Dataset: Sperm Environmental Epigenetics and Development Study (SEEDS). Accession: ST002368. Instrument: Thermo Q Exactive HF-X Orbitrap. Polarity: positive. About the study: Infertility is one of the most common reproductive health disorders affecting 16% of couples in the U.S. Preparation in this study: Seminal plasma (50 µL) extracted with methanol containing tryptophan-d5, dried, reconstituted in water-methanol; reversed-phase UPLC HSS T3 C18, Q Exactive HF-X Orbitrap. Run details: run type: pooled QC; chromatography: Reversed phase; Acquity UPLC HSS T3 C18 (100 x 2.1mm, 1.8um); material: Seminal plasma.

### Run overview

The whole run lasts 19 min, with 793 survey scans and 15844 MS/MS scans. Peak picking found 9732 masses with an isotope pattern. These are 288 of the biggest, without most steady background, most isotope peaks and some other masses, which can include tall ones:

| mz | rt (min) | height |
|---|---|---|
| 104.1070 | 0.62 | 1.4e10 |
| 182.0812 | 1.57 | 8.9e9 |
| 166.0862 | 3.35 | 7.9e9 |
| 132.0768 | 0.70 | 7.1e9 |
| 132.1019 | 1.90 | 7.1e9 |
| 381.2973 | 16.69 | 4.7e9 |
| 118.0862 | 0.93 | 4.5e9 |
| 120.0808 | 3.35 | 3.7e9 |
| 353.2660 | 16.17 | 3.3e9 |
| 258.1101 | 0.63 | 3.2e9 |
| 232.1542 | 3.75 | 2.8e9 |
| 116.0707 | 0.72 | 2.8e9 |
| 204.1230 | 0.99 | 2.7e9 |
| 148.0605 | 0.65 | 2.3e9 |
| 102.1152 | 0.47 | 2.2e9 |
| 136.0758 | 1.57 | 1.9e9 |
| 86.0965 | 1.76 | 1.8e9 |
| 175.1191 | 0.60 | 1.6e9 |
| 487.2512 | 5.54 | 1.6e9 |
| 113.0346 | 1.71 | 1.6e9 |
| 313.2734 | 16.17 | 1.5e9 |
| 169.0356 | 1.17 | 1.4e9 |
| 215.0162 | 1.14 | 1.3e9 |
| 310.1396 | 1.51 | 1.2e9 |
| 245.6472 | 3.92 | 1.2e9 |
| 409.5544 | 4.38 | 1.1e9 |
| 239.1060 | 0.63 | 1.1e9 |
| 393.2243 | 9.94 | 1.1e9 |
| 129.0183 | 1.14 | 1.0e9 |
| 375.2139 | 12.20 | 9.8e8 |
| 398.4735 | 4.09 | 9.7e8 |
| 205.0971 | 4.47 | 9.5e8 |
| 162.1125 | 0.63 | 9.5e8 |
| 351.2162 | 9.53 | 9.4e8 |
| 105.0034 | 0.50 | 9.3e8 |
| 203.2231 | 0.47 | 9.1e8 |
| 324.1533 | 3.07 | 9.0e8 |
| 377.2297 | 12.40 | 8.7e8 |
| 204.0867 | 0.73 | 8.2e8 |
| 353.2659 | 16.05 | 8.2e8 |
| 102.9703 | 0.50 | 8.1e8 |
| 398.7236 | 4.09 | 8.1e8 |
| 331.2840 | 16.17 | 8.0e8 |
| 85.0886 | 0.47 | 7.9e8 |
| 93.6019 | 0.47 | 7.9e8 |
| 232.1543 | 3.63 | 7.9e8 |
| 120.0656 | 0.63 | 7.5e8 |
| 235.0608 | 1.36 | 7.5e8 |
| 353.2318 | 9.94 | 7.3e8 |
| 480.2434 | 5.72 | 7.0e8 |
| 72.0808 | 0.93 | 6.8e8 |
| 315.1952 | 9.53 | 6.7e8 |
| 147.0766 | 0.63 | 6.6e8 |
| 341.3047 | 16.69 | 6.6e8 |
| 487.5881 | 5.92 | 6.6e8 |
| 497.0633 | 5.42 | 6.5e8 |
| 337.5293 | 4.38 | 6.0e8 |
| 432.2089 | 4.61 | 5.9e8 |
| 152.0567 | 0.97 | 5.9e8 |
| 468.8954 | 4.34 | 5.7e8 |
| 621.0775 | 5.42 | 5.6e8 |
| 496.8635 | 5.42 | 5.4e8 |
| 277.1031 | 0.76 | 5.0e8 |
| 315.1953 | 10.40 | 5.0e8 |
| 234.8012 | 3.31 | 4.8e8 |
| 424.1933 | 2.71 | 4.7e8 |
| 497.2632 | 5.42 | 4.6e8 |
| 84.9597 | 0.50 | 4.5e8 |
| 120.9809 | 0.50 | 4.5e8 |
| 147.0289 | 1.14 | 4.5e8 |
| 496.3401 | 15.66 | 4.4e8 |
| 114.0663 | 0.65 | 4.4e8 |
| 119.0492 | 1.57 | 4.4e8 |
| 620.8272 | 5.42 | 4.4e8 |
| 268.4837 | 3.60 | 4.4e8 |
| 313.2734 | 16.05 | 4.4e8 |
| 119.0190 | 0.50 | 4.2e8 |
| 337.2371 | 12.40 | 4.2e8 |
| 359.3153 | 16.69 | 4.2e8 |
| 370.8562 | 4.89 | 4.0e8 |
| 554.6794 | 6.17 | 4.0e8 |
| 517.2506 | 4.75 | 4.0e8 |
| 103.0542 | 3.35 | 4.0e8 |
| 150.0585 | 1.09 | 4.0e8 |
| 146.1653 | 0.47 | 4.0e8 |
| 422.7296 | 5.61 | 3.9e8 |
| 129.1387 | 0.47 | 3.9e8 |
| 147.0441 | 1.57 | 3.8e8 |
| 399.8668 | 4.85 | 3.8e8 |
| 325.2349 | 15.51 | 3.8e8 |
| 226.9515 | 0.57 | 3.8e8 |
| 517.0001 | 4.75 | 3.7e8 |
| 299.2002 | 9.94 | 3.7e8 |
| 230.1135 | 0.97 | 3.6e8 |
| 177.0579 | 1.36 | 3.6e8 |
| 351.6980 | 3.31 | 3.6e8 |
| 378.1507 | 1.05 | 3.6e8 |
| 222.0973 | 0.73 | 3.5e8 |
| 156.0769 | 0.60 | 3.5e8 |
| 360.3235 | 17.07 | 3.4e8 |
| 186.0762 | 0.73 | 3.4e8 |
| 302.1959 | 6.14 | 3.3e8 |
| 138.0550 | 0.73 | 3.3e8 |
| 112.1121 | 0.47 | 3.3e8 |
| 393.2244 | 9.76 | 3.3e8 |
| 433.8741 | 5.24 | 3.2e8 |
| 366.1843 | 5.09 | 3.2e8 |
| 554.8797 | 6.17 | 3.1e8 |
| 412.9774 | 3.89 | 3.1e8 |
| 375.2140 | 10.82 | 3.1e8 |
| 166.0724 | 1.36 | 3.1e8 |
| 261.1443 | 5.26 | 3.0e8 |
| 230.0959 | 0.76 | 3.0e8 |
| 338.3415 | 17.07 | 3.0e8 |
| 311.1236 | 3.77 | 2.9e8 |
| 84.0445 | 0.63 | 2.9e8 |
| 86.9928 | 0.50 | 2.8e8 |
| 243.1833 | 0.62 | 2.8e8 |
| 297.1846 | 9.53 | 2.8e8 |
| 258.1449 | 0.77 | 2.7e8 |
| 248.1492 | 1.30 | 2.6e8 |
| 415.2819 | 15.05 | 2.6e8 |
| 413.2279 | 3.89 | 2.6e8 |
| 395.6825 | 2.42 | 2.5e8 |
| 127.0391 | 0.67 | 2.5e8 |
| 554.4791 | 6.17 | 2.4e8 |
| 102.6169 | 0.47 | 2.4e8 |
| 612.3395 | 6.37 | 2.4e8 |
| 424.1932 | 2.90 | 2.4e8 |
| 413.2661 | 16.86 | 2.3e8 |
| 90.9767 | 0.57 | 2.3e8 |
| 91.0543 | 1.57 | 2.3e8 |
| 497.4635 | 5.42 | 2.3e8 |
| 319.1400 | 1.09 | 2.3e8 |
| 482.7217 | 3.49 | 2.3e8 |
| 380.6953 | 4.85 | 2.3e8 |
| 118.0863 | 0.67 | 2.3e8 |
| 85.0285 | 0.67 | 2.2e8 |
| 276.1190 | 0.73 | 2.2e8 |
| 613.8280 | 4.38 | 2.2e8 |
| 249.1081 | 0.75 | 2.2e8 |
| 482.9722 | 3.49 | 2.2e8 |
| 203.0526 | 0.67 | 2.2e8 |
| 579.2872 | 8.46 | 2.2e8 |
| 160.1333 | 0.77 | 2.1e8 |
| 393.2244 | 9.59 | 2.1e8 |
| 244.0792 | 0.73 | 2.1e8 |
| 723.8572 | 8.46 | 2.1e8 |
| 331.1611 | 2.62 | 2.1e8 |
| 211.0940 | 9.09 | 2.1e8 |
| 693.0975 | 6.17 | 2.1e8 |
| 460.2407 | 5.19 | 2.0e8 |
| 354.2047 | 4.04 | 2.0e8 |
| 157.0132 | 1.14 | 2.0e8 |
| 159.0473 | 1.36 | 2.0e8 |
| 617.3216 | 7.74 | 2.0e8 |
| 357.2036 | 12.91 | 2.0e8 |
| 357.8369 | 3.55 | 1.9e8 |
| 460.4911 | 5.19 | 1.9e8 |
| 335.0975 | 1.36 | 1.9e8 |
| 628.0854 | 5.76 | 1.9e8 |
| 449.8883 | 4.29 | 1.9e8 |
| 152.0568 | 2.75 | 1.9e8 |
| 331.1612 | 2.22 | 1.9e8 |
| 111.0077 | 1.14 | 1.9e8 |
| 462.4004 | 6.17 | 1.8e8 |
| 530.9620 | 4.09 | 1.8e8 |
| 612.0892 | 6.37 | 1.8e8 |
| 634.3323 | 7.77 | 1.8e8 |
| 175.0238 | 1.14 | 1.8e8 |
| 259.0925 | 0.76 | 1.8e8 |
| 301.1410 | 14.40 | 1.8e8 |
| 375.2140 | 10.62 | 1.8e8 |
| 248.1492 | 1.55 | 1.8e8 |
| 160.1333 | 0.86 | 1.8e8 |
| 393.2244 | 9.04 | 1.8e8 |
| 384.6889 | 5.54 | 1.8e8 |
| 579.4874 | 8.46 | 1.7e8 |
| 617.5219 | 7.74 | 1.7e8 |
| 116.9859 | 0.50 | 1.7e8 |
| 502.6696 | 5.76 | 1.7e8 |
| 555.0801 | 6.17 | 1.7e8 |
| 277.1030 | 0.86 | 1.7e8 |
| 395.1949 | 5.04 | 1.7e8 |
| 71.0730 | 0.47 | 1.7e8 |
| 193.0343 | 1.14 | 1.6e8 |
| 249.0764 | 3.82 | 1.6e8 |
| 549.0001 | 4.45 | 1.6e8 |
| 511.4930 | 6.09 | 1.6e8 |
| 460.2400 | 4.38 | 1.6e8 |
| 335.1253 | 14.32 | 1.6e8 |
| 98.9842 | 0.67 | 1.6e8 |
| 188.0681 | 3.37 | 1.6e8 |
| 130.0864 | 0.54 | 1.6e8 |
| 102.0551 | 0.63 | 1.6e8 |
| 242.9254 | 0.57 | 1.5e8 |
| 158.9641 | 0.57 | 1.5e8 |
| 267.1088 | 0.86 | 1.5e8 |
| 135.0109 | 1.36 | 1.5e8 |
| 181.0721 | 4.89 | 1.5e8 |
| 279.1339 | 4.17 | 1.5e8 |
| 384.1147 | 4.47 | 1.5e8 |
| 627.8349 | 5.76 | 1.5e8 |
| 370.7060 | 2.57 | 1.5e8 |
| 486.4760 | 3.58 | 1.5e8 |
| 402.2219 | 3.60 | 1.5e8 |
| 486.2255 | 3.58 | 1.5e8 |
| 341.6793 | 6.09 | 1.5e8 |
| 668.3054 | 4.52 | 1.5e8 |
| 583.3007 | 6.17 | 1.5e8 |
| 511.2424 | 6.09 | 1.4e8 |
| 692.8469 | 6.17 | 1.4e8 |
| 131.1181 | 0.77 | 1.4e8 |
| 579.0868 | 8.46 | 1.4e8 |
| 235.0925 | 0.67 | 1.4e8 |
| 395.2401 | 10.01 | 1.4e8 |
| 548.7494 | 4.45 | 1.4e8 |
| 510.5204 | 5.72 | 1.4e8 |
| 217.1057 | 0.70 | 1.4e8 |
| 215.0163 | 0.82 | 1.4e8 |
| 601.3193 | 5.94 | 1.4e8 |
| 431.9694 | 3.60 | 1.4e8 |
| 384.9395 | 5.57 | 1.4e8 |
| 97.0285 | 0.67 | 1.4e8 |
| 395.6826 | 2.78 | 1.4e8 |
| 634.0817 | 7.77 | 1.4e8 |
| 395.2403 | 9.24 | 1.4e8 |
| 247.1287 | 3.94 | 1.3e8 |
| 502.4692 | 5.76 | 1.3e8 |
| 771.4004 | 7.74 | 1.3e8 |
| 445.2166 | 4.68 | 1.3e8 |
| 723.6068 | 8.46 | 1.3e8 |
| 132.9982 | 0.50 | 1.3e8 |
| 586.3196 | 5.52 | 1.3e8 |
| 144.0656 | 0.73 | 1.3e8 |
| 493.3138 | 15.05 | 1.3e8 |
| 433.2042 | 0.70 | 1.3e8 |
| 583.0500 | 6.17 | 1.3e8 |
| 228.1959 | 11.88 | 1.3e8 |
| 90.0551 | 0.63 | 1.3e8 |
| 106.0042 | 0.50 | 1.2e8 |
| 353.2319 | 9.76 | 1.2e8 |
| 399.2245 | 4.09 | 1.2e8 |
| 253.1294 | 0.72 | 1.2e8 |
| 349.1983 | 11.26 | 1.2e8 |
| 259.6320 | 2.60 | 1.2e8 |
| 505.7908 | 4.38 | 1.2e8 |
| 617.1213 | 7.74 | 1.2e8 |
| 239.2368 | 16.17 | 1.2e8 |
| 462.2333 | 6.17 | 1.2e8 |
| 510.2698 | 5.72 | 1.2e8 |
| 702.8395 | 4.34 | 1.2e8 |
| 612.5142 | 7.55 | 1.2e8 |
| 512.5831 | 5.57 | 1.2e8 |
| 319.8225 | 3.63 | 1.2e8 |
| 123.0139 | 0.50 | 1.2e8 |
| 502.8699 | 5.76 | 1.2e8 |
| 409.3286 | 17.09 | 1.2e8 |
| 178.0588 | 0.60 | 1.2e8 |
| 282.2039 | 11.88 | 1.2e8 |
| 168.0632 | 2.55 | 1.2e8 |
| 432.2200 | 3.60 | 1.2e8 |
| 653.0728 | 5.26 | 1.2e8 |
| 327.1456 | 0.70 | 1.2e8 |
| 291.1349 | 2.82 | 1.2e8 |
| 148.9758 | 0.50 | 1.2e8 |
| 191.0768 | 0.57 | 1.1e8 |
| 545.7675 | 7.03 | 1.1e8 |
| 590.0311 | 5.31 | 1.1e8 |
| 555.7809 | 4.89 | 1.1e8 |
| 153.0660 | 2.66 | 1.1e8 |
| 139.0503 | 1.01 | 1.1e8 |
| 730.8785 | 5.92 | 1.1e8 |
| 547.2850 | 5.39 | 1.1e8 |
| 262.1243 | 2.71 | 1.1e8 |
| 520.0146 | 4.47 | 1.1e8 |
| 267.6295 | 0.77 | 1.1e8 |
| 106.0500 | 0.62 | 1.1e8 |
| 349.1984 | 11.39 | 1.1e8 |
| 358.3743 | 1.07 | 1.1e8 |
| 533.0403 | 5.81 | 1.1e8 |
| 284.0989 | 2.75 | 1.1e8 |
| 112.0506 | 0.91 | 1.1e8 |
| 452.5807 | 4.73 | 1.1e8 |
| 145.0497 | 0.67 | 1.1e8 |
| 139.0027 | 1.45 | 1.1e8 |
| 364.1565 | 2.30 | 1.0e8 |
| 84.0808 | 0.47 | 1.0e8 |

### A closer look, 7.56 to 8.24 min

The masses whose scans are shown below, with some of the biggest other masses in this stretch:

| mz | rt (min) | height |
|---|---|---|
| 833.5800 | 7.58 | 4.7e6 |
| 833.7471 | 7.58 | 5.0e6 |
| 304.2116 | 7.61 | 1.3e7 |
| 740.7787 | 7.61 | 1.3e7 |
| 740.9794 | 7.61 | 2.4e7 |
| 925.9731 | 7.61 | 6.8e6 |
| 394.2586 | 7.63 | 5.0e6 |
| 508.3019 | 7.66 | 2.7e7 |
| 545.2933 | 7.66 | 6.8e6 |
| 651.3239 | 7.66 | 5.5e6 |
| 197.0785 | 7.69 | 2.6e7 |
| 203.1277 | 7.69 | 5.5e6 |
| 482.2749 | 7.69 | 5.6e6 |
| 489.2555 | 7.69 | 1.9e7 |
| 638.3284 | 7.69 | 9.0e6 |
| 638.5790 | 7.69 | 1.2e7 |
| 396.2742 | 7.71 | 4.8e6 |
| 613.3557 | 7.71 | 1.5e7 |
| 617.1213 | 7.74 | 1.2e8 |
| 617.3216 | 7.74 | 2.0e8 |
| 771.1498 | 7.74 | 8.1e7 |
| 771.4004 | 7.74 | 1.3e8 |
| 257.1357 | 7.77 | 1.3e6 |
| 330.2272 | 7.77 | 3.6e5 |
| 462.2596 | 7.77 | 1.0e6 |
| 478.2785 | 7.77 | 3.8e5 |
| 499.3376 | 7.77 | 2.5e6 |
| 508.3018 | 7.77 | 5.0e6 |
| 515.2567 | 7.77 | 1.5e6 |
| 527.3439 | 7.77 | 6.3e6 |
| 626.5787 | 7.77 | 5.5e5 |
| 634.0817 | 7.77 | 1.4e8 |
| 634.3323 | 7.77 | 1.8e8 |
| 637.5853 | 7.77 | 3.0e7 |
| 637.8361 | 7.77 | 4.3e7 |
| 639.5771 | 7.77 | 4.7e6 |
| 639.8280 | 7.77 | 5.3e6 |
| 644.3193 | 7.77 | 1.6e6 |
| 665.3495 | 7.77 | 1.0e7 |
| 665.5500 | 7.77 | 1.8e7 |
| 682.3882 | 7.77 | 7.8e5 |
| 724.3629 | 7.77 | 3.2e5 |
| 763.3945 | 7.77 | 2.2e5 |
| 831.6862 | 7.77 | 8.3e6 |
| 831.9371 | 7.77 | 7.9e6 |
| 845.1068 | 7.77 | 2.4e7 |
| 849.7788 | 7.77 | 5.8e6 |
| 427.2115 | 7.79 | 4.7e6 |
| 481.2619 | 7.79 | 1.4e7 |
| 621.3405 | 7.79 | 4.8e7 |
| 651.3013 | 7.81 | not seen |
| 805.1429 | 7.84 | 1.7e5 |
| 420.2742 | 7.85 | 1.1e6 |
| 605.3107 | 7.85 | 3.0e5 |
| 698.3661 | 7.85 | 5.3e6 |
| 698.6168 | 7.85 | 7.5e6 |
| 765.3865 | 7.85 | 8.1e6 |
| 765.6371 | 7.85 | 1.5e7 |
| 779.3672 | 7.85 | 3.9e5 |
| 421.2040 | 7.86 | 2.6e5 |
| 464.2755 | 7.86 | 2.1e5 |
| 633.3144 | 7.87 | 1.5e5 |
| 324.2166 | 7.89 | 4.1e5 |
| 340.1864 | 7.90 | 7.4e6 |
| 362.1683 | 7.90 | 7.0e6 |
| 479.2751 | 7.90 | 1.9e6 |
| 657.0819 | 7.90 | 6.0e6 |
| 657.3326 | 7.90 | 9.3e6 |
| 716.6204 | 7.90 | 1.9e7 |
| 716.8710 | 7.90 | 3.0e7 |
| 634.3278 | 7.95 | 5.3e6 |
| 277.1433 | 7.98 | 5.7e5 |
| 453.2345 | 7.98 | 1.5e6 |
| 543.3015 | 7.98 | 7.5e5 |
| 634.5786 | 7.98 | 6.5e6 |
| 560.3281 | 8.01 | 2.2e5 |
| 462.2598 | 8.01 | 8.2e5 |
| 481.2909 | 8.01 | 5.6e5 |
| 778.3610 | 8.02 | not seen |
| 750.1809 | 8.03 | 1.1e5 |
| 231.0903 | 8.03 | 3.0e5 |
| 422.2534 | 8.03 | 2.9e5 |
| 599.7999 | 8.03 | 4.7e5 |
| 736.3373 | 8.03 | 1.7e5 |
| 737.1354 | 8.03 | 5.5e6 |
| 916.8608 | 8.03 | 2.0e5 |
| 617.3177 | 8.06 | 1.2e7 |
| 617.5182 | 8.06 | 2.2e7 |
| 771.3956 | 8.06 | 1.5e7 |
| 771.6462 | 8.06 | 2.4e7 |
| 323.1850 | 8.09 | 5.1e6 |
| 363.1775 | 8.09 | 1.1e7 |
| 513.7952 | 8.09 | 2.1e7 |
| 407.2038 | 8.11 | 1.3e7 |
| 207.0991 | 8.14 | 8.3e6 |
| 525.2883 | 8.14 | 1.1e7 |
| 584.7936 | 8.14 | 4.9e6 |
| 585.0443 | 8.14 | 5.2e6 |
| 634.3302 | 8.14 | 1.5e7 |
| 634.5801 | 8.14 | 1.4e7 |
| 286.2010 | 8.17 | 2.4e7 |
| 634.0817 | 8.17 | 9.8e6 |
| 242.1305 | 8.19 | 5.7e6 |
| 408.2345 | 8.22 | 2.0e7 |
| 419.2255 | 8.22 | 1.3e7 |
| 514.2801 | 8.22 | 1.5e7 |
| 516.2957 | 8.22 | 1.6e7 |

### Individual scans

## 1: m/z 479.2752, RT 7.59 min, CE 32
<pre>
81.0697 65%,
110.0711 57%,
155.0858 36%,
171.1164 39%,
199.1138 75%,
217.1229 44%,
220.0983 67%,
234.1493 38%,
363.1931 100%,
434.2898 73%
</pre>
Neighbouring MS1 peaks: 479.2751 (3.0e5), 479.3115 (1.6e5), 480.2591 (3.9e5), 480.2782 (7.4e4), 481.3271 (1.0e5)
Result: Ion formula probably C25H39N2O7+. This scan alone may not settle the call. (p = 0.79).
Assigned peaks: 81.0697 C6H9+; 155.0858 C12H11+; 171.1164 C13H15+; 217.1229 C14H17O2+; 234.1493 C14H20NO2+; 363.1931 C19H27N2O5+ (C6H12O2 lost)

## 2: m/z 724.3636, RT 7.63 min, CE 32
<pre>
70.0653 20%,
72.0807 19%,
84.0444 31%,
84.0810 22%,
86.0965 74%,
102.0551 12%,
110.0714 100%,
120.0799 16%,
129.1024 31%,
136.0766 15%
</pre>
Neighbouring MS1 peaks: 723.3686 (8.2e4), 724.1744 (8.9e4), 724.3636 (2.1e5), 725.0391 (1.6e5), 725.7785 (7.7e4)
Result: Low-mass fragments fit 129.1024 C6H13N2O+, 110.0714 C5H8N3+, 102.0551 C4H8NO2+, 86.0965 C5H12N+, 84.0810 C5H10N+, 84.0444 C4H6NO+, 72.0807 C4H10N+, 70.0653 C4H8N+. Often a marker: 110.0714 (histidine immonium), 86.0965 (leucine or isoleucine immonium), 84.0810 (lysine or pipecolate immonium); isomers are possible. No confident formula. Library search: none. The spectrum may be mixed.

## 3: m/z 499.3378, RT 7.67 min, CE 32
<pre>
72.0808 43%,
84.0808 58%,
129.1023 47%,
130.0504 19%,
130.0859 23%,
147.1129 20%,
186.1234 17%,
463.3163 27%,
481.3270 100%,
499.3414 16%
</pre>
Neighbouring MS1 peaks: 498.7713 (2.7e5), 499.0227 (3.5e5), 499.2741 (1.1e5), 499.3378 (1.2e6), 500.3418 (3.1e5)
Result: Ion C26H47N2O7+, likely [M+H]+ of C26H46N2O7; structure open. (p = 0.81).
Assigned peaks: 72.0808 C4H10N+; 84.0808 C5H10N+; 129.1023 C6H13N2O+; 130.0504 C5H8NO3+; 130.0859 C6H12NO2+; 147.1129 C6H15N2O2+; 463.3163 C26H43N2O5+ (2 H2O lost); 481.3270 C26H45N2O6+ (H2O lost); 499.3414 precursor

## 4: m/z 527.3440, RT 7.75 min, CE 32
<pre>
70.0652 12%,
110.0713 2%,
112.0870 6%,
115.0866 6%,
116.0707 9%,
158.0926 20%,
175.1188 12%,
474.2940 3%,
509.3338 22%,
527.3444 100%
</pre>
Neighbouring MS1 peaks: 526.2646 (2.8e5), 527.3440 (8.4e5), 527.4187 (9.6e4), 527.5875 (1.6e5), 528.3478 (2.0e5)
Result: Ion C26H47N4O7+, likely [M+H]+ of C26H46N4O7; structure open. (p = 0.96).
Assigned peaks: 70.0652 C4H8N+; 110.0713 C5H8N3+; 112.0870 C5H10N3+; 115.0866 C5H11N2O+; 116.0707 C5H10NO2+; 158.0926 C6H12N3O2+; 175.1188 C6H15N4O2+; 509.3338 C26H45N4O6+ (H2O lost); 527.3444 precursor

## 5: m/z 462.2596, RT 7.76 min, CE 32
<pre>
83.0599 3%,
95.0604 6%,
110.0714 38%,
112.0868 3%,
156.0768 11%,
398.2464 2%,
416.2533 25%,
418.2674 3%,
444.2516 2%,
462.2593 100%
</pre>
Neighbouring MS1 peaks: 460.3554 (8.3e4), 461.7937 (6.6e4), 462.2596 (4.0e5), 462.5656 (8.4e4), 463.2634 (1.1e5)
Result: Ion C24H36N3O6+, likely [M+H]+ of C24H35N3O6; structure open. (p = 0.81). Likely class: Carboxylic acids and derivatives.
Assigned peaks: 83.0599 C4H7N2+; 95.0604 C5H7N2+; 110.0714 C5H8N3+; 112.0868 C5H10N3+; 156.0768 C6H10N3O2+; 416.2533 C23H34N3O4+ (CH2O2 lost); 462.2593 precursor

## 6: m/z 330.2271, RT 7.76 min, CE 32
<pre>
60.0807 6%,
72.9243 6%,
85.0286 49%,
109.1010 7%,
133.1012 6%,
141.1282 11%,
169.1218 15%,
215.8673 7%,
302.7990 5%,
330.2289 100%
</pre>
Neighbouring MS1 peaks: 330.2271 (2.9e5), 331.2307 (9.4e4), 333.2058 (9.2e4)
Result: [M+H]+ of CAR 10:1;O, C17H31NO5 (rule-based lipid annotation). Only the carbons, unsaturation and extra oxygens of the chain are known.
Assigned peaks: 60.0807 C3H10N+; 85.0286 C4H5O2+; 109.1010 C8H13+; 133.1012 C10H13+; 141.1282 C9H17O+ (C8H15NO4 lost); 169.1218 C10H17O2+ (C7H15NO3 lost); 330.2289 precursor

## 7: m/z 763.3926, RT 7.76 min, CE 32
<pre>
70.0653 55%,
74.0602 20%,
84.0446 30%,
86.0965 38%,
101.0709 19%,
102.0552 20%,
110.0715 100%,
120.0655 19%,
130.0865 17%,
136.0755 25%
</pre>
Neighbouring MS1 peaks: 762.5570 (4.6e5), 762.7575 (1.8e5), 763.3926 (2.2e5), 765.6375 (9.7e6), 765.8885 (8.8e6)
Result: Low-mass fragments fit 136.0755 C8H10NO+, 130.0865 C6H12NO2+, 120.0655 C4H10NO3+, 110.0715 C5H8N3+, 102.0552 C4H8NO2+, 101.0709 C4H9N2O+, 86.0965 C5H12N+, 84.0446 C4H6NO+, 74.0602 C3H8NO+, 70.0653 C4H8N+. Often a marker: 136.0755 (tyrosine immonium), 110.0715 (histidine immonium), 86.0965 (leucine or isoleucine immonium); isomers are possible. No confident formula. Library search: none. The spectrum may be mixed.

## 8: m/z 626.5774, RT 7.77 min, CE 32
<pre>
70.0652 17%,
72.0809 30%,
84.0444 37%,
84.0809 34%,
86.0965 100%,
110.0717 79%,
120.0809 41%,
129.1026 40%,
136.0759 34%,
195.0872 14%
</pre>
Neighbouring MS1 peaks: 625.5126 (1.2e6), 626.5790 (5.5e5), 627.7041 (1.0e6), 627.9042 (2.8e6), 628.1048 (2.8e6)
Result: Low-mass fragments fit 136.0759 C8H10NO+, 129.1026 C6H13N2O+, 120.0809 C8H10N+, 110.0717 C5H8N3+, 86.0965 C5H12N+, 84.0809 C5H10N+, 84.0444 C4H6NO+, 72.0809 C4H10N+, 70.0652 C4H8N+. Often a marker: 136.0759 (tyrosine immonium), 120.0809 (phenylalanine immonium), 110.0717 (histidine immonium); isomers are possible. No confident formula. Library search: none. The spectrum may be mixed.

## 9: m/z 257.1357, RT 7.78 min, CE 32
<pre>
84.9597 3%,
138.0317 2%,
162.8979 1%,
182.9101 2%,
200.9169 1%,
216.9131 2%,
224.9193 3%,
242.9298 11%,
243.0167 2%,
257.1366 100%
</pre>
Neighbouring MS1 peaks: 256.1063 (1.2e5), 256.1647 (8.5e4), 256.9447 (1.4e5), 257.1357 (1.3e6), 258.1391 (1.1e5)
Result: Reads as inorganic or metal-containing ion. (p = 0.80)

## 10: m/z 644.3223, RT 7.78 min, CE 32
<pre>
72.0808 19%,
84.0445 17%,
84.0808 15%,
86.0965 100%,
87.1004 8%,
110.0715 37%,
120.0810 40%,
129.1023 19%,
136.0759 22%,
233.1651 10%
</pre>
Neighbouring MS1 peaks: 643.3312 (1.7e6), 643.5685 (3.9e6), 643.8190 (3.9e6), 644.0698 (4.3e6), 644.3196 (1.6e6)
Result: Low-mass fragments fit 136.0759 C8H10NO+, 129.1023 C6H13N2O+, 120.0810 C8H10N+, 110.0715 C5H8N3+, 86.0965 C5H12N+, 84.0808 C5H10N+, 84.0445 C4H6NO+, 72.0808 C4H10N+. Often a marker: 136.0759 (tyrosine immonium), 120.0810 (phenylalanine immonium), 110.0715 (histidine immonium); isomers are possible. No confident formula. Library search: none. The spectrum may be mixed.

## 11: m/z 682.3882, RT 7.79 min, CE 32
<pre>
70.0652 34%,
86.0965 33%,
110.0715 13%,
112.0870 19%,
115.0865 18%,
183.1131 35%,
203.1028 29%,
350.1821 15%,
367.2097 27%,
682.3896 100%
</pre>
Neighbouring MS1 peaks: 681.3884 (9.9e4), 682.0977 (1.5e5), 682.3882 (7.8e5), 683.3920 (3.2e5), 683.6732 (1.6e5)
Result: Ion C30H52N9O9+, likely [M+H]+ of C30H51N9O9; structure open. (p = 0.96). Likely class: Polypeptides.
Possible structures for C30H51N9O9 [M+H]+ (probability): CCC(C)C(NC(=O)C(CCCNC(=N)N)NC(=O)C(NC(=O)C1CCC(=O)N1)C(C)C)C(=O)N1CCCC1C(=O)NC(CO)C(=O)O (in silico): 13%; not listed: 87%
Assigned peaks: 70.0652 C4H8N+; 86.0965 C5H12N+; 110.0715 C5H8N3+; 112.0870 C5H10N3+; 115.0865 C5H11N2O+; 183.1131 C9H15N2O2+; 203.1028 C8H15N2O4+; 367.2097 C16H27N6O4+; 682.3896 precursor

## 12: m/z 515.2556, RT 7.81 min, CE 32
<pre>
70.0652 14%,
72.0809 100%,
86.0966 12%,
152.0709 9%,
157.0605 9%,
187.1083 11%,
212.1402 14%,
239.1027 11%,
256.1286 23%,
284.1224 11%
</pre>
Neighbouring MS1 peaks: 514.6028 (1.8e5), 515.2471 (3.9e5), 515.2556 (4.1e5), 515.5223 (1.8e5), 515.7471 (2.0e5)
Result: Low-mass fragments fit 157.0605 C6H9N2O3+, 152.0709 C8H10NO2+, 86.0966 C5H12N+, 72.0809 C4H10N+, 70.0652 C4H8N+. No confident formula. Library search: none. The spectrum may be mixed.

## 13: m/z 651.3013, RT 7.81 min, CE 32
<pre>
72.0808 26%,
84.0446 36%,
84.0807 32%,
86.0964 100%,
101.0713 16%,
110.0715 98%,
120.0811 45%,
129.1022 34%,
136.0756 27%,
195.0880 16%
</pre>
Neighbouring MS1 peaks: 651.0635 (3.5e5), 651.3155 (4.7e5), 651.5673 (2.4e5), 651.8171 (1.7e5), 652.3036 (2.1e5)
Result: Low-mass fragments fit 136.0756 C8H10NO+, 129.1022 C6H13N2O+, 120.0811 C8H10N+, 110.0715 C5H8N3+, 101.0713 C4H9N2O+, 86.0964 C5H12N+, 84.0807 C5H10N+, 84.0446 C4H6NO+, 72.0808 C4H10N+. Often a marker: 136.0756 (tyrosine immonium), 120.0811 (phenylalanine immonium), 110.0715 (histidine immonium); isomers are possible. No confident formula. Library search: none.

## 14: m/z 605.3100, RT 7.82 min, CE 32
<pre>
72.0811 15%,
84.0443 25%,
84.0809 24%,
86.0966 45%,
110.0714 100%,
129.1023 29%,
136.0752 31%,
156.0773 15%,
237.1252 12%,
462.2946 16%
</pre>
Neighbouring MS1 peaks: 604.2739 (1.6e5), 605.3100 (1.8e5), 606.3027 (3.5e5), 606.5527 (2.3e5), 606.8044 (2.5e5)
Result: Low-mass fragments fit 129.1023 C6H13N2O+, 110.0714 C5H8N3+, 86.0966 C5H12N+, 84.0809 C5H10N+, 84.0443 C4H6NO+, 72.0811 C4H10N+. Often a marker: 110.0714 (histidine immonium), 86.0966 (leucine or isoleucine immonium), 84.0809 (lysine or pipecolate immonium); isomers are possible. No confident formula. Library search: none. The spectrum may be mixed.

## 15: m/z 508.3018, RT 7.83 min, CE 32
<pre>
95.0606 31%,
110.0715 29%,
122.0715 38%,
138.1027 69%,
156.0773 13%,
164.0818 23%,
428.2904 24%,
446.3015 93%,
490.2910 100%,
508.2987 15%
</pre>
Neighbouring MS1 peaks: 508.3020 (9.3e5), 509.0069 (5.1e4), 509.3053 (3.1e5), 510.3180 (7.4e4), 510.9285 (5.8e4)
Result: Ion C26H42N3O7+, likely [M+H]+ of C26H41N3O7; structure open. (p = 0.84).
Assigned peaks: 95.0606 C5H7N2+; 110.0715 C5H8N3+; 122.0715 C6H8N3+; 138.1027 C7H12N3+; 156.0773 C6H10N3O2+; 164.0818 C8H10N3O+; 428.2904 C25H38N3O3+ (CH4O4 lost); 446.3015 C25H40N3O4+ (CH2O3 lost); 490.2910 C26H40N3O6+ (H2O lost); 508.2987 precursor

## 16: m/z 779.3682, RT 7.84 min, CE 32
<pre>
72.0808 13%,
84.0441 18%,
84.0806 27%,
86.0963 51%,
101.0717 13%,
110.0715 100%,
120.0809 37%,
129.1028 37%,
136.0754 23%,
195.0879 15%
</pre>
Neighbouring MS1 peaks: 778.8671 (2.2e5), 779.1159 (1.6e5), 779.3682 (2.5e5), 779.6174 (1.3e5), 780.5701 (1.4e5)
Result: Low-mass fragments fit 136.0754 C8H10NO+, 129.1028 C6H13N2O+, 120.0809 C8H10N+, 110.0715 C5H8N3+, 86.0963 C5H12N+, 84.0806 C5H10N+, 84.0441 C4H6NO+, 72.0808 C4H10N+. Often a marker: 136.0754 (tyrosine immonium), 120.0809 (phenylalanine immonium), 110.0715 (histidine immonium); isomers are possible. No confident formula. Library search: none. The spectrum may be mixed.

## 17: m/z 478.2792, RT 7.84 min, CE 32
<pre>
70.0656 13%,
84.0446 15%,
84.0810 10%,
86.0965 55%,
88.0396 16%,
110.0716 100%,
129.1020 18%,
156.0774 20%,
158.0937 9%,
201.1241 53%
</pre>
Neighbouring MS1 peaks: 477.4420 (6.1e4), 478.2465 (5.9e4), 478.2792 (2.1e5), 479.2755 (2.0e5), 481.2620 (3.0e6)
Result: Low-mass fragments fit 129.1020 C6H13N2O+, 110.0716 C5H8N3+, 88.0396 C3H6NO2+, 86.0965 C5H12N+, 84.0810 C5H10N+, 84.0446 C4H6NO+, 70.0656 C4H8N+. Often a marker: 110.0716 (histidine immonium), 86.0965 (leucine or isoleucine immonium), 84.0446 (glutamate or glutamine fragment); isomers are possible. No confident formula. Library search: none.

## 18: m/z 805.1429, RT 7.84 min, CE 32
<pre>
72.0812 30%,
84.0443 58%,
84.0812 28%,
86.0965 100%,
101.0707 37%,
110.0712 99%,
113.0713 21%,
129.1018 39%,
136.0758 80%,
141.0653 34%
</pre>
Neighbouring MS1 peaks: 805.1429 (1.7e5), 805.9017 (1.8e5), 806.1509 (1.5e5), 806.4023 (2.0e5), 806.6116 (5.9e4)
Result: Low-mass fragments fit 136.0758 C8H10NO+, 113.0713 C5H9N2O+, 110.0712 C5H8N3+, 101.0707 C4H9N2O+, 86.0965 C5H12N+, 84.0812 C5H10N+, 84.0443 C4H6NO+, 72.0812 C4H10N+. Often a marker: 136.0758 (tyrosine immonium), 110.0712 (histidine immonium), 86.0965 (leucine or isoleucine immonium); isomers are possible. No confident formula. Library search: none.

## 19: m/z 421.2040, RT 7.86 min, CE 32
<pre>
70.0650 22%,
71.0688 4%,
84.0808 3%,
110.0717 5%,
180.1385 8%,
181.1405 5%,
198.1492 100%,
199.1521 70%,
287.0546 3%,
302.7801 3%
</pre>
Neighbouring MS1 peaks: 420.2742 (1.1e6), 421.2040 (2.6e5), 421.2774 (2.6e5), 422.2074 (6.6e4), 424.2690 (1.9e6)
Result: Low-mass fragments fit 110.0717 C5H8N3+, 70.0650 C4H8N+. Often a marker: 70.0650 (proline immonium); isomers are possible. No confident formula. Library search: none. The spectrum may be mixed.

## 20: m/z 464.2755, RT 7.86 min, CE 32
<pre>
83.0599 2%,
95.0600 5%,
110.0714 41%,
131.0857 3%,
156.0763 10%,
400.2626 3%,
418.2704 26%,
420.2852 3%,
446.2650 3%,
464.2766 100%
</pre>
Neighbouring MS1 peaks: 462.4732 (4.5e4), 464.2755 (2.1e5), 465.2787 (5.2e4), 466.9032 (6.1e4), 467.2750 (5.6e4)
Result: Ion C24H38N3O6+, likely [M+H]+ of C24H37N3O6; structure open. (p = 0.86). Likely class: Carboxylic acids and derivatives.
Assigned peaks: 83.0599 C4H7N2+; 95.0600 C5H7N2+; 110.0714 C5H8N3+; 131.0857 C10H11+; 156.0763 C6H10N3O2+; 418.2704 C23H36N3O4+ (CH2O2 lost); 420.2852 C23H38N3O4+ (CO2 lost); 446.2650 C24H36N3O5+ (H2O lost); 464.2766 precursor

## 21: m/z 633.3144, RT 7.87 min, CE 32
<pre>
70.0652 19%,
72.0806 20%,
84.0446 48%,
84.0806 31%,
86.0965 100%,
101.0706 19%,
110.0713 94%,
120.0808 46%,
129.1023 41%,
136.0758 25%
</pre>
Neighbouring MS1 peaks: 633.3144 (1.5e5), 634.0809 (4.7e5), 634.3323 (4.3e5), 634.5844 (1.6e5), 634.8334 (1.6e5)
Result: Low-mass fragments fit 136.0758 C8H10NO+, 129.1023 C6H13N2O+, 120.0808 C8H10N+, 110.0713 C5H8N3+, 101.0706 C4H9N2O+, 86.0965 C5H12N+, 84.0806 C5H10N+, 84.0446 C4H6NO+, 72.0806 C4H10N+, 70.0652 C4H8N+. Often a marker: 136.0758 (tyrosine immonium), 120.0808 (phenylalanine immonium), 110.0713 (histidine immonium); isomers are possible. No confident formula. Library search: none. The spectrum may be mixed.

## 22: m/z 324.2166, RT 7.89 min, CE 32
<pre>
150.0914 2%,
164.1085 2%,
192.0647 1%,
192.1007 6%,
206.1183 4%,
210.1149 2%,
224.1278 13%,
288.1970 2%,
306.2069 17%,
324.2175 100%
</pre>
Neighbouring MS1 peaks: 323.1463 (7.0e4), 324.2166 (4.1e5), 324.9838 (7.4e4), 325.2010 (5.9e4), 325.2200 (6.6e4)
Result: The ion is C18H30NO4+. (p = 0.99).
Assigned peaks: 150.0914 C9H12NO+ (C9H18O3 lost); 206.1183 C12H16NO2+ (C6H14O2 lost); 224.1278 C12H18NO3+ (C6H12O lost); 288.1970 C18H26NO2+ (2 H2O lost); 306.2069 C18H28NO3+ (H2O lost); 324.2175 precursor

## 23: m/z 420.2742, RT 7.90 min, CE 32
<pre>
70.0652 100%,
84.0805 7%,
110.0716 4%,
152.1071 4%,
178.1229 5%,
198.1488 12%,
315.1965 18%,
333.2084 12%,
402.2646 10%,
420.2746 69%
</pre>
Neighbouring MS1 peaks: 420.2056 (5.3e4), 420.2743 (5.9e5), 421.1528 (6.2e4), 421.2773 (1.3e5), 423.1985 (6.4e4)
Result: Ion formula probably C24H38NO5+. (p = 0.83).
Assigned peaks: 70.0652 C4H8N+; 84.0805 C5H10N+; 152.1071 C9H14NO+; 178.1229 C11H16NO+; 198.1488 C11H20NO2+; 315.1965 C20H27O3+ (C4H11NO2 lost); 333.2084 C23H27NO+•; 402.2646 C24H36NO4+ (H2O lost); 420.2746 precursor

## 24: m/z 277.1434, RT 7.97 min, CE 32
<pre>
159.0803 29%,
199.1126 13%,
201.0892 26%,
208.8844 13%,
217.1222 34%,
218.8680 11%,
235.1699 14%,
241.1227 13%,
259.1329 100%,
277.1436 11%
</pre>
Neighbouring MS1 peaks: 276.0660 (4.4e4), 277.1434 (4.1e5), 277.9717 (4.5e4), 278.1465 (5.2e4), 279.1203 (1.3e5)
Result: The ion is C16H21O4+. (p = 0.99).
Assigned peaks: 159.0803 C11H11O+ (C5H10O3 lost); 199.1126 C14H15O+ (C2H6O3 lost); 217.1222 C14H17O2+ (C2H4O2 lost); 241.1227 C16H17O2+ (2 H2O lost); 259.1329 C16H19O3+ (H2O lost); 277.1436 precursor

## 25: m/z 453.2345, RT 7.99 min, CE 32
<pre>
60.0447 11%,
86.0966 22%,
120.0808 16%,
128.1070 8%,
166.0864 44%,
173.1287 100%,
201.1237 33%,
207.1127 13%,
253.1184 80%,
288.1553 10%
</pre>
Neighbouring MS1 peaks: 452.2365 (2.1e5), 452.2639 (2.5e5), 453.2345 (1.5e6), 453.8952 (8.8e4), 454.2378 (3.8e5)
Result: Ion C21H33N4O7+, likely [M+H]+ of C21H32N4O7; structure open. (p = 1.00). Likely class: Polypeptides.
Possible structures for C21H32N4O7 [M+H]+ (probability): CCC(C)C(NC(=O)C(N)CO)C(=O)NC(CO)C(=O)NC(Cc1ccccc1)C(=O)O (in silico): 15%; CC(C)CC(NC(=O)C(N)CO)C(=O)NC(CO)C(=O)NC(Cc1ccccc1)C(=O)O (in silico): 3%; not listed: 82%
Assigned peaks: 60.0447 C2H6NO+; 86.0966 C5H12N+; 120.0808 C8H10N+; 128.1070 C7H14NO+; 166.0864 C9H12NO2+; 173.1287 C8H17N2O2+; 201.1237 C9H17N2O3+; 207.1127 C11H15N2O2+; 253.1184 C12H17N2O4+; 288.1553 C12H22N3O5+ (C9H11NO2 lost)

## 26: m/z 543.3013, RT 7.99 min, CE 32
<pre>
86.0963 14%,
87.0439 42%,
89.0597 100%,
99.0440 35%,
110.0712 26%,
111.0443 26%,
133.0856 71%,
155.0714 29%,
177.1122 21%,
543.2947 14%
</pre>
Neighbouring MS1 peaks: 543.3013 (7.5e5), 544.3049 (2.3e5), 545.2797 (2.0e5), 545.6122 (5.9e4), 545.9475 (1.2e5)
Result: Low-mass fragments fit 133.0856 C6H13O3+, 111.0443 C6H7O2+, 110.0712 C5H8N3+, 99.0440 C5H7O2+, 89.0597 C4H9O2+, 87.0439 C4H7O2+, 86.0963 C5H12N+. Often a marker: 133.0856 (polyethylene glycol unit), 110.0712 (histidine immonium), 89.0597 (polyethylene glycol unit); isomers are possible. No confident formula. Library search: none.

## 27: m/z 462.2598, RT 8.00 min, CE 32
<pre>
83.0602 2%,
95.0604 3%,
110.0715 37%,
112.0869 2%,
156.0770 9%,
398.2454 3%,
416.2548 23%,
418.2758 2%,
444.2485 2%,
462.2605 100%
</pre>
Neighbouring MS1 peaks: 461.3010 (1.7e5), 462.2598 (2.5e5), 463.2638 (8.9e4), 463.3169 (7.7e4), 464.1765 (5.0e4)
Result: Ion C24H36N3O6+, likely [M+H]+ of C24H35N3O6; structure open. (p = 0.81). Likely class: Carboxylic acids and derivatives.
Assigned peaks: 83.0602 C4H7N2+; 95.0604 C5H7N2+; 110.0715 C5H8N3+; 112.0869 C5H10N3+; 156.0770 C6H10N3O2+; 398.2454 C23H32N3O3+ (CH2O2 + H2O lost); 416.2548 C23H34N3O4+ (CH2O2 lost); 444.2485 C24H34N3O5+ (H2O lost); 462.2605 precursor

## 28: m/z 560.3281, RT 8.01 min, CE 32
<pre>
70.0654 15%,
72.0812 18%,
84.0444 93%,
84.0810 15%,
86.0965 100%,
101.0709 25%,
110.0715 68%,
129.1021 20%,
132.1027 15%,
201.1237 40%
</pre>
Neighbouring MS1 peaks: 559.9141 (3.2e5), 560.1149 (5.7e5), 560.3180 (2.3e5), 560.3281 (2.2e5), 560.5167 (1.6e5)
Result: The ion is C24H50NO13+. Another ion of the same compound would help confirm this. (p = 0.95)

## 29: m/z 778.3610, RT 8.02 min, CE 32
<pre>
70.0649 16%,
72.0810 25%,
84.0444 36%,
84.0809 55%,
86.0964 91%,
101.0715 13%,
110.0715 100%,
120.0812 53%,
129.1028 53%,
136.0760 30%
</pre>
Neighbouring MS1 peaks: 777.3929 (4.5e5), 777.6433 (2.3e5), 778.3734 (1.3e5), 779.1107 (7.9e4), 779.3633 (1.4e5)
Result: Low-mass fragments fit 136.0760 C8H10NO+, 129.1028 C6H13N2O+, 120.0812 C8H10N+, 110.0715 C5H8N3+, 101.0715 C4H9N2O+, 86.0964 C5H12N+, 84.0809 C5H10N+, 84.0444 C4H6NO+, 72.0810 C4H10N+, 70.0649 C4H8N+. Often a marker: 136.0760 (tyrosine immonium), 120.0812 (phenylalanine immonium), 110.0715 (histidine immonium); isomers are possible. No confident formula. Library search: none.

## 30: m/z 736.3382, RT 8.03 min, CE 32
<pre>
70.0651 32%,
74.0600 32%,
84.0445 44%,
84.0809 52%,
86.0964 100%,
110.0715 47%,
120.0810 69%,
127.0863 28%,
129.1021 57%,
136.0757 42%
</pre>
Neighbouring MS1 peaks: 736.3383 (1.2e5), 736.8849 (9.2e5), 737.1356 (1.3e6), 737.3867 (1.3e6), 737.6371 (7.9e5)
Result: Low-mass fragments fit 136.0757 C8H10NO+, 129.1021 C6H13N2O+, 127.0863 C6H11N2O+, 120.0810 C8H10N+, 110.0715 C5H8N3+, 86.0964 C5H12N+, 84.0809 C5H10N+, 84.0445 C4H6NO+, 74.0600 C3H8NO+, 70.0651 C4H8N+. Often a marker: 136.0757 (tyrosine immonium), 120.0810 (phenylalanine immonium), 110.0715 (histidine immonium); isomers are possible. No confident formula. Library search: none. The spectrum may be mixed.

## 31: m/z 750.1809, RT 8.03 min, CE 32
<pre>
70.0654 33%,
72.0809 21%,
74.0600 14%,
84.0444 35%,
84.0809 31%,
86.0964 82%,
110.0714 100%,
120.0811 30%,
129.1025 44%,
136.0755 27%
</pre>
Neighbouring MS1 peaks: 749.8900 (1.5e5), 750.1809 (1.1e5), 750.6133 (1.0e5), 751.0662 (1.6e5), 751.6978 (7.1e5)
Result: Low-mass fragments fit 136.0755 C8H10NO+, 129.1025 C6H13N2O+, 120.0811 C8H10N+, 110.0714 C5H8N3+, 86.0964 C5H12N+, 84.0809 C5H10N+, 84.0444 C4H6NO+, 74.0600 C3H8NO+, 72.0809 C4H10N+, 70.0654 C4H8N+. Often a marker: 136.0755 (tyrosine immonium), 120.0811 (phenylalanine immonium), 110.0714 (histidine immonium); isomers are possible. No confident formula. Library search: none. The spectrum may be mixed.

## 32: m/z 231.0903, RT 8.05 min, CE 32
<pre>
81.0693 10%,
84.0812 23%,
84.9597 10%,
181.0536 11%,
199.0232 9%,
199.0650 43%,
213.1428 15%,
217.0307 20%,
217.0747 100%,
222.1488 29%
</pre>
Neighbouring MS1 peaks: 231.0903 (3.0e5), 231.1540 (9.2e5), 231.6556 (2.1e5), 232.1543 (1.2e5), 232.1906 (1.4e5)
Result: Mass differences fit CH4O to 199.0650. Low-mass fragments fit 84.0812 C5H10N+, 81.0693 C6H9+. Often a marker: 84.0812 (lysine or pipecolate immonium); isomers are possible. No confident formula. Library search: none. The spectrum may be mixed.

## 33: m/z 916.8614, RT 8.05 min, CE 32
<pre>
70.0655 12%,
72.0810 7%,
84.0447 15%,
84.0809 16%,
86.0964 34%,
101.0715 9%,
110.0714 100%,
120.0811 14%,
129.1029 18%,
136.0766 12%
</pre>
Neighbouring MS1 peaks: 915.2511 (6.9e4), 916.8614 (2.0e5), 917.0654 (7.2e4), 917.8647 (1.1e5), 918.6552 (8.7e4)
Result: Low-mass fragments fit 129.1029 C6H13N2O+, 120.0811 C8H10N+, 110.0714 C5H8N3+, 101.0715 C4H9N2O+, 86.0964 C5H12N+, 84.0809 C5H10N+, 84.0447 C4H6NO+, 72.0810 C4H10N+, 70.0655 C4H8N+. Often a marker: 110.0714 (histidine immonium), 86.0964 (leucine or isoleucine immonium), 84.0809 (lysine or pipecolate immonium); isomers are possible. No confident formula. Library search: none.

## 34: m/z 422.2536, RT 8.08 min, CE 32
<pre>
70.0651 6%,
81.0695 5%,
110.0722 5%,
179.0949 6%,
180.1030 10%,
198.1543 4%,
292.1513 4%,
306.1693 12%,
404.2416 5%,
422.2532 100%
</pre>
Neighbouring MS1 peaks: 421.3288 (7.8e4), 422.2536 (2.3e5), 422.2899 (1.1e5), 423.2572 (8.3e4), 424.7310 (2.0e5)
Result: Ion formula probably C23H36NO6+. (p = 0.65).
Assigned peaks: 70.0651 C4H8N+; 81.0695 C6H9+; 179.0949 C10H13NO2+•; 180.1030 C10H14NO2+; 306.1693 C17H24NO4+ (C6H12O2 lost); 422.2532 precursor

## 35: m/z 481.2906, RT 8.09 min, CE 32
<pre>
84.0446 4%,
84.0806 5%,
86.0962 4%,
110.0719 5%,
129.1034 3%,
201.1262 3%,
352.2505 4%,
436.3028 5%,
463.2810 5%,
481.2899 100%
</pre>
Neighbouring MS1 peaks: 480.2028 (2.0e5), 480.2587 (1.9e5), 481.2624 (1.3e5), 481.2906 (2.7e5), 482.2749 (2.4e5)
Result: Ion formula probably C25H41N2O7+. This scan alone may not settle the call. (p = 0.88).
Assigned peaks: 84.0446 C4H6NO+; 84.0806 C5H10N+; 86.0962 C5H12N+; 352.2505 C23H32N2O+•; 463.2810 C25H39N2O6+ (H2O lost); 481.2899 precursor

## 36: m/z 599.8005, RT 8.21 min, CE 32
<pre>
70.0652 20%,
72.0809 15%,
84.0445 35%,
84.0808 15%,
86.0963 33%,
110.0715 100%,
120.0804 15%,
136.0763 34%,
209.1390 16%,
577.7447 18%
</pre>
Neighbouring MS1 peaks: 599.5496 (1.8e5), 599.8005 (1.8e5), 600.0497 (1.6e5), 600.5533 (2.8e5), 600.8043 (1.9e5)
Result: Low-mass fragments fit 136.0763 C8H10NO+, 120.0804 C8H10N+, 110.0715 C5H8N3+, 86.0963 C5H12N+, 84.0808 C5H10N+, 84.0445 C4H6NO+, 72.0809 C4H10N+, 70.0652 C4H8N+. Often a marker: 136.0763 (tyrosine immonium), 110.0715 (histidine immonium), 86.0963 (leucine or isoleucine immonium); isomers are possible. No confident formula. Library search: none. The spectrum may be mixed.

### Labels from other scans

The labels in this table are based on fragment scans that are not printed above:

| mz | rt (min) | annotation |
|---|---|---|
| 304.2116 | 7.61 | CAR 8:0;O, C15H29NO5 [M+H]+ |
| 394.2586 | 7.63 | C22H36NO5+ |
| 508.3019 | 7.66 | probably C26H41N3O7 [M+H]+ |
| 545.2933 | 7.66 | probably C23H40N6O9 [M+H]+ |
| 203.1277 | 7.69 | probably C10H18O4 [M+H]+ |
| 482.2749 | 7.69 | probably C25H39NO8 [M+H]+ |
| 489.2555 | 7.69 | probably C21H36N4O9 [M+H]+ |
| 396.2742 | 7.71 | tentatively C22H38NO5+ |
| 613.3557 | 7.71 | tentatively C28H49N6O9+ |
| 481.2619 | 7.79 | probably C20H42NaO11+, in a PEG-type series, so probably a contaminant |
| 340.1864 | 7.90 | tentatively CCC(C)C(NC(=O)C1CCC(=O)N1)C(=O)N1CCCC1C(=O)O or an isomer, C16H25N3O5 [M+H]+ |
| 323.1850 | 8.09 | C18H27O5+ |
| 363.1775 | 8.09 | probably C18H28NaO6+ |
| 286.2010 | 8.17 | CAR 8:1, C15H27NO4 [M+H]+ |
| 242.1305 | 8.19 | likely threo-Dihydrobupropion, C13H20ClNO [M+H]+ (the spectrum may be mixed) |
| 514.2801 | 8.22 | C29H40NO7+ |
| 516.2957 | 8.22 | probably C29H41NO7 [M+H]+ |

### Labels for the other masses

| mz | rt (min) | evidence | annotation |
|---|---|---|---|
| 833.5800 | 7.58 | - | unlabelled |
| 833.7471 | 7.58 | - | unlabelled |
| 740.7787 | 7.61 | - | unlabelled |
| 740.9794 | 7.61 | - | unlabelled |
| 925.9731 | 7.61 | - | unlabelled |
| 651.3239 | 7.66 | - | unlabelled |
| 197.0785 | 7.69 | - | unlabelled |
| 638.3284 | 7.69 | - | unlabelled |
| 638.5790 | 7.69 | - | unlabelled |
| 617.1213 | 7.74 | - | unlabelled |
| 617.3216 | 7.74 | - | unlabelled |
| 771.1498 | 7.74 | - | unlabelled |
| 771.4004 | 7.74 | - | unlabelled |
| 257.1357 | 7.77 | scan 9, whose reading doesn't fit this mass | unlabelled |
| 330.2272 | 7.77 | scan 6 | CAR 10:1;O, C17H31NO5 [M+H]+ |
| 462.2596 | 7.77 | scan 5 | probably C24H35N3O6 [M+H]+ |
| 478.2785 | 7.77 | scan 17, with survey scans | probably an isotope peak of 477.7751 |
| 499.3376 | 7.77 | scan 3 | probably C26H46N2O7 [M+H]+ |
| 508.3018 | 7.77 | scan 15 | probably C26H41N3O7 [M+H]+ |
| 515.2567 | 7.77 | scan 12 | unlabelled |
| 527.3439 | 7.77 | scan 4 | probably C26H46N4O7 [M+H]+ |
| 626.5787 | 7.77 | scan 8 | unlabelled |
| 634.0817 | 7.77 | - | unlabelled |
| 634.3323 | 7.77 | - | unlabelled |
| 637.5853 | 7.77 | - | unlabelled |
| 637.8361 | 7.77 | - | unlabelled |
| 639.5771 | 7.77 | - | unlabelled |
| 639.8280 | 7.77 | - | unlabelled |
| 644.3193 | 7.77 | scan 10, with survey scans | probably an isotope peak of 643.8190 |
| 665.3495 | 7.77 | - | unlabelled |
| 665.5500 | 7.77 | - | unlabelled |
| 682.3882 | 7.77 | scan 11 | probably C30H51N9O9 [M+H]+ |
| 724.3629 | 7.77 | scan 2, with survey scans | probably an isotope peak of 724.0331 |
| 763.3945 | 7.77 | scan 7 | unlabelled |
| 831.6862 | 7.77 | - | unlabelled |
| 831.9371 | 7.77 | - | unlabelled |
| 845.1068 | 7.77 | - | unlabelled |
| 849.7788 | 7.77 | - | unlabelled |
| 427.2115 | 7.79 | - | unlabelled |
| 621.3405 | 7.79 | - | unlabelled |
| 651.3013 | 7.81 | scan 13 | unlabelled |
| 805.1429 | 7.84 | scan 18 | unlabelled |
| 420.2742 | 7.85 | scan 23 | tentatively C24H38NO5+ |
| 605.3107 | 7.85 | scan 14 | unlabelled |
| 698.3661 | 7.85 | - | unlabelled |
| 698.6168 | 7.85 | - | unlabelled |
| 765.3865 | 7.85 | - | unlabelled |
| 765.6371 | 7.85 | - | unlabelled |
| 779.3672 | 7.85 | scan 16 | unlabelled |
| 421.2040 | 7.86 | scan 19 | unlabelled |
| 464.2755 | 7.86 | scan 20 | probably C24H37N3O6 [M+H]+ |
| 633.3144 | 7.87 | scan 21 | unlabelled |
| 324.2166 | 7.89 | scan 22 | C18H30NO4+ |
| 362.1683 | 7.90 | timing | probably [M+Na]+ of the molecule that gives 340.1864 (tentatively CCC(C)C(NC(=O)C1CCC(=O)N1)C(=O)N1CCCC1C(=O)O or an isomer) |
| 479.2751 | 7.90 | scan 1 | tentatively C25H39N2O7+ |
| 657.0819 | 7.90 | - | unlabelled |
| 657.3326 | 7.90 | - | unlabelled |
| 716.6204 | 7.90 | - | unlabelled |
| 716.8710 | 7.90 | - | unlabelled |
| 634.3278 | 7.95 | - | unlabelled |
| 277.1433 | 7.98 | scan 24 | C16H21O4+ |
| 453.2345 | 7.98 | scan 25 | probably C21H32N4O7 [M+H]+ |
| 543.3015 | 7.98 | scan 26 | unlabelled |
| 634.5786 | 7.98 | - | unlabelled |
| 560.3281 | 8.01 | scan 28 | probably C24H50NO13+ |
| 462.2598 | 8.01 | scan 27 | probably C24H35N3O6 [M+H]+ |
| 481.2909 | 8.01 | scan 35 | tentatively C25H41N2O7+ |
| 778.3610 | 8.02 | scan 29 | unlabelled |
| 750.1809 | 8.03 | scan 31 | unlabelled |
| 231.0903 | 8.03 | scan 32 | unlabelled |
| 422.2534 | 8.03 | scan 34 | tentatively C23H36NO6+ |
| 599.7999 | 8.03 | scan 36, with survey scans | probably an isotope peak of 599.2975 |
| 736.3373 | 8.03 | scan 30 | unlabelled |
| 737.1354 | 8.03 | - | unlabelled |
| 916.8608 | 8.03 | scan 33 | unlabelled |
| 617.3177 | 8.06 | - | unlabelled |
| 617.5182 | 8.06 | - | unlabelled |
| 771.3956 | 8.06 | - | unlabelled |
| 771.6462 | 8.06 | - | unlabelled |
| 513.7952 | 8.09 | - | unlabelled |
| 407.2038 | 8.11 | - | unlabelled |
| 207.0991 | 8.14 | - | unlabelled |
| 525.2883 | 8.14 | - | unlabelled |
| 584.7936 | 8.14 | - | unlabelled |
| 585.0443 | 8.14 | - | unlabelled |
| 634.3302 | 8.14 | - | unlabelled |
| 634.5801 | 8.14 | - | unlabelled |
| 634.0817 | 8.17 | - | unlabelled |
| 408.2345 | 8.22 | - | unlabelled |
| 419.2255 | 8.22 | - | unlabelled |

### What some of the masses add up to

- At 7.90 min, 2 masses probably come from one molecule, tentatively CCC(C)C(NC(=O)C1CCC(=O)N1)C(=O)N1CCCC1C(=O)O or an isomer (C16H25N3O5): 340.1864 [M+H]+ and 362.1683 [M+Na]+.